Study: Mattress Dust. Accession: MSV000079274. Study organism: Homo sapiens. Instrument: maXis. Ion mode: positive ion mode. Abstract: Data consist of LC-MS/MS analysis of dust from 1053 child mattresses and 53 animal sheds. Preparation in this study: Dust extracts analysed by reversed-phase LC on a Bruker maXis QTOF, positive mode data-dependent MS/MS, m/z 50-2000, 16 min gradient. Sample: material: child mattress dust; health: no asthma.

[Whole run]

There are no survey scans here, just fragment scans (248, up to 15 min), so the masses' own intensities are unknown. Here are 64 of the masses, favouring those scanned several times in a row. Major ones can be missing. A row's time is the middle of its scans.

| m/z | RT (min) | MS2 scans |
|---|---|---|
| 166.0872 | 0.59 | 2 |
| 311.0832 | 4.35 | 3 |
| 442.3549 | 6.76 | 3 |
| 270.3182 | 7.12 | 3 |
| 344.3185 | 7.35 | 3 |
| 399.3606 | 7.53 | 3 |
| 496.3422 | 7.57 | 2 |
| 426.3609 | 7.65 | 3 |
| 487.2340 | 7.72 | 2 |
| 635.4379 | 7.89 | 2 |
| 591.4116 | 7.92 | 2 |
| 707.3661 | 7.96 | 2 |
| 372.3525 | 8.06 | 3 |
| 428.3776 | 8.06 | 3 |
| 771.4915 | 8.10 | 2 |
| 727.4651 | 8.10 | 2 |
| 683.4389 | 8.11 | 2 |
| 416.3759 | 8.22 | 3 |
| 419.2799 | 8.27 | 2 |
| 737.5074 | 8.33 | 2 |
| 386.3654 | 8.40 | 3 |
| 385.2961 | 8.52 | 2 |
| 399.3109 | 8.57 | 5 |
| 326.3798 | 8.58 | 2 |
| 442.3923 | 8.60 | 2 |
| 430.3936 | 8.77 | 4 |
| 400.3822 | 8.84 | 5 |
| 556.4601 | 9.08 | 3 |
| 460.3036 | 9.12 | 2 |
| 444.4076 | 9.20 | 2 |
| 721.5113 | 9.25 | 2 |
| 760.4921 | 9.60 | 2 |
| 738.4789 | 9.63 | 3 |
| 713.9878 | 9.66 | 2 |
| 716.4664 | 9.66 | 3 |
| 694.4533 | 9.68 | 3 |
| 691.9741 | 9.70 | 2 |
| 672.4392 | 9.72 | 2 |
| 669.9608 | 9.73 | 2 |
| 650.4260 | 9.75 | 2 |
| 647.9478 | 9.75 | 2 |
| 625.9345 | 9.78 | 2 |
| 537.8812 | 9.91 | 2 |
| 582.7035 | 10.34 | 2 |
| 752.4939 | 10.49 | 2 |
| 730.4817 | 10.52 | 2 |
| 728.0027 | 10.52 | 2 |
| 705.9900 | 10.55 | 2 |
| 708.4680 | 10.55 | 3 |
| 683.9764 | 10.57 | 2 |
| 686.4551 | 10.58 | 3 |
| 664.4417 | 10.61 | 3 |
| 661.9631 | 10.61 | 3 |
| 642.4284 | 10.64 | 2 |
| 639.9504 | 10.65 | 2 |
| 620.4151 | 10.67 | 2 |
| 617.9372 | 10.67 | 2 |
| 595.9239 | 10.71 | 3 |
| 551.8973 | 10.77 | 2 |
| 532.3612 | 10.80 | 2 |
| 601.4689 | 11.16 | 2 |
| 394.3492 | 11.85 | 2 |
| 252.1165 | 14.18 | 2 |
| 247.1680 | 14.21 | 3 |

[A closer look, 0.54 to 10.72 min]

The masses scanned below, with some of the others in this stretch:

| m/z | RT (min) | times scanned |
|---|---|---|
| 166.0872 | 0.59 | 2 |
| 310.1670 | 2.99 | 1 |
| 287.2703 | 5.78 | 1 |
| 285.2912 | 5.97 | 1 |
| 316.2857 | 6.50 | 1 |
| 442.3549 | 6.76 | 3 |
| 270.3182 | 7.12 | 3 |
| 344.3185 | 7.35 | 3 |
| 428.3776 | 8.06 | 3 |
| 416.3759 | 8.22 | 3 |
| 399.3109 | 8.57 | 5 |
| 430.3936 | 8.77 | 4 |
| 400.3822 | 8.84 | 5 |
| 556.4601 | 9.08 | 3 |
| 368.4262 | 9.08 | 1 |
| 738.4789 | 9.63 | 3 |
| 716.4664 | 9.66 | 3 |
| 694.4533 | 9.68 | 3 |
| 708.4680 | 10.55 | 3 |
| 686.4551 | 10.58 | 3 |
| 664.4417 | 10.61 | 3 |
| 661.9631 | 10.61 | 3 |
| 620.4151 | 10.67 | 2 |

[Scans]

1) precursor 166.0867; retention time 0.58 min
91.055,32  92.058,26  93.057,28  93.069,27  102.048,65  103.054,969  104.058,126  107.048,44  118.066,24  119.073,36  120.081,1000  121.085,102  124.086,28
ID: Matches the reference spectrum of Phenylalanine. Formula C9H11NO2, ion [M+H]+, structure NC(Cc1ccccc1)C(=O)O. Regioisomers cannot be ruled out by MS2. Belongs to Carboxylic acids and derivatives.
Peak assignments:
91.055 = C7H7+ benzyl/tropylium
93.069 = C7H9+ (*Cc1ccccc1)
103.054 = C8H7+ (loss of CH5NO2)
107.048 = C7H7O+ (loss of C2H5NO)
118.066 = C8H8N+ (loss of CH4O2)
120.081 = C8H10N+ phenylalanine immonium

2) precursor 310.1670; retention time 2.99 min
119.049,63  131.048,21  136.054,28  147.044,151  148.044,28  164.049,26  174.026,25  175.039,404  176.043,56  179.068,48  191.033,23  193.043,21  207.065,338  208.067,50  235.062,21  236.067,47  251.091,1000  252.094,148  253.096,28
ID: Sinapine, C16H24NO5, [M]+, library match (level 2). SMILES COc1cc(C=CC(=O)OCC[N+](C)(C)C)cc(OC)c1O. Class: Phenylpropanoids and polyketides > Cinnamic acids and derivatives.
Peak assignments:
119.049 = C8H7O+
147.044 = C9H7O2+ coumaroyl acylium
179.068 = C10H11O3+ (*C=Cc1cc(OC)c(O)c(OC)c1)
207.065 = C11H11O4+ (*C(=O)C=Cc1cc(OC)c(O)c(OC)c1)
251.091 = C13H15O5+ (*CCOC(=O)C=Cc1cc(OC)c(O)c(OC)c1)

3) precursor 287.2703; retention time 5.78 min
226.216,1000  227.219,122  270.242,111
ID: Likely formula C16H34N2O2 ([M+H]+, ion C16H35N2O2+).
Peak assignments:
226.216 = C14H28NO+ (loss of C2H7NO)
270.242 = C16H32NO2+ (loss of NH3)
Possible structures for C16H34N2O2 [M+H]+ (probability):
N-[2-(2-hydroxyethylamino)ethyl]dodecanamide, CCCCCCCCCCCC(=O)NCCNCCO 0.47
N-(2-aminoethyl)-N-(2-hydroxyethyl)dodecanamide, CCCCCCCCCCCC(=O)N(CCN)CCO 0.05
other 0.48

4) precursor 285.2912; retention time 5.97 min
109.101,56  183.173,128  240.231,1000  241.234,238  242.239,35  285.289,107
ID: [M+H]+ of C17H36N2O; probably N-[3-(Dimethylamino)propyl]dodecanamide, CCCCCCCCCCCC(=O)NCCCN(C)C or a near isomer. Class: Fatty Acyls.
Peak assignments:
109.101 = C8H13+
183.173 = C12H23O+
240.231 = C15H30NO+ (loss of C2H7N)
285.289 = C17H37N2O+ precursor

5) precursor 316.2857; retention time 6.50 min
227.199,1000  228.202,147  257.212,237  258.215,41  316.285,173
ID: Likely formula C18H38NO3 ([M]+, ion C18H38NO3+). Class: Organonitrogen compounds.
Peak assignments:
227.199 = C14H27O2+ (loss of C4H11NO)
257.212 = C15H29O3+ (loss of C3H9N)
316.285 = C18H38NO3+ precursor
Possible structures for C18H38NO3 [M]+ (probability):
CCCCCCCCCCCC(=O)OCC[N+](C)(C)CCO (in silico) 0.14
other 0.86

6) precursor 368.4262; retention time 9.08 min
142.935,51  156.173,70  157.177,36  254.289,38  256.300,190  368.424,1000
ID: [M]+ of C25H54N; best candidate, uncertain: methyltrioctylammonium, CCCCCCCC[N+](C)(CCCCCCCC)CCCCCCCC. Class: Organonitrogen compounds.
Peak assignments:
156.173 = C10H22N+
256.300 = C17H38N+
368.424 = C25H54N+ precursor
Possible structures for C25H54N [M]+ (probability):
methyltrioctylammonium, CCCCCCCC[N+](C)(CCCCCCCC)CCCCCCCC 0.51
other 0.49

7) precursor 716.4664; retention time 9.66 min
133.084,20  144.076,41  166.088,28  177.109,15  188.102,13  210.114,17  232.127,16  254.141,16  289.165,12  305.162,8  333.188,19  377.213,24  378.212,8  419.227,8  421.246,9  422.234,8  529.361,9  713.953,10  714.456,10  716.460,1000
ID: Best ion formula, uncertain: C34H70NO12S+. This scan alone may not settle the call.
Peak assignments:
133.084 = C6H13O3+
421.246 = C20H37O9+
422.234 = C19H36NO9+
529.361 = C25H53O11+

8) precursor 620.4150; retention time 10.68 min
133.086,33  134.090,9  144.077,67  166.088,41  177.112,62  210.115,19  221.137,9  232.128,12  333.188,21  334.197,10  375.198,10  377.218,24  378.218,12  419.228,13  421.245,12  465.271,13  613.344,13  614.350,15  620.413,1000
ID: Formula candidates: C35H58NO8+ 0.24.

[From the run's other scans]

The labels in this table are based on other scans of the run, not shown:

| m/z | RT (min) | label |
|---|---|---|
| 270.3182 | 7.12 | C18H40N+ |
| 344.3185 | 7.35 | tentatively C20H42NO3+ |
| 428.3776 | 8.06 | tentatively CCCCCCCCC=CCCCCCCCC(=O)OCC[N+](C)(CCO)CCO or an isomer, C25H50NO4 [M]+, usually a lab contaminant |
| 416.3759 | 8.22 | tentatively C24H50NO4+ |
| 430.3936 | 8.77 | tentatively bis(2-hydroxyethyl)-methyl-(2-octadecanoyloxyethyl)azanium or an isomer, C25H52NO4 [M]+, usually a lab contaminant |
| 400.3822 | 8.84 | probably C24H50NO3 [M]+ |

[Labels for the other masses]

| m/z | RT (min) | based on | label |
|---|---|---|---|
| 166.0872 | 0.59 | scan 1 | putatively Phenylalanine, C9H11NO2 [M+H]+ |
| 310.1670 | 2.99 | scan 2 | putatively Sinapine, C16H24NO5 [M]+ |
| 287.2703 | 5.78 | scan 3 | probably C16H34N2O2 [M+H]+ |
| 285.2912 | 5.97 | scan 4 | likely N-[3-(Dimethylamino)propyl]dodecanamide or an isomer, C17H36N2O [M+H]+, usually a lab contaminant |
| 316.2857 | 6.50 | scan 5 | probably C18H38NO3 [M]+ |
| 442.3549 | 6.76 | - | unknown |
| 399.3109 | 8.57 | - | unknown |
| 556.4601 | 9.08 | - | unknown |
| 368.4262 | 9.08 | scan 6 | tentatively methyltrioctylammonium, C25H54N [M]+, usually a lab contaminant |
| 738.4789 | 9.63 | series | likely a PEG-type polymer or detergent, one of a series with steps of C2H4O |
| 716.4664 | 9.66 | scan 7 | tentatively C34H70NO12S+, in a PEG-type series, so probably a contaminant |
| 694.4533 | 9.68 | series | likely a PEG-type polymer or detergent, one of a series with steps of C2H4O |
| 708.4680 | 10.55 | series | likely a PEG-type polymer or detergent, one of a series with steps of C2H4O |
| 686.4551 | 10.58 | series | likely a PEG-type polymer or detergent, one of a series with steps of C2H4O |
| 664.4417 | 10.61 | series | likely a PEG-type polymer or detergent, one of a series with steps of C2H4O |
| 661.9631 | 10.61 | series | likely a PEG-type polymer or detergent, one of a series with steps of C2H4O |
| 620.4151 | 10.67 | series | likely a PEG-type polymer or detergent, one of a series with steps of C2H4O |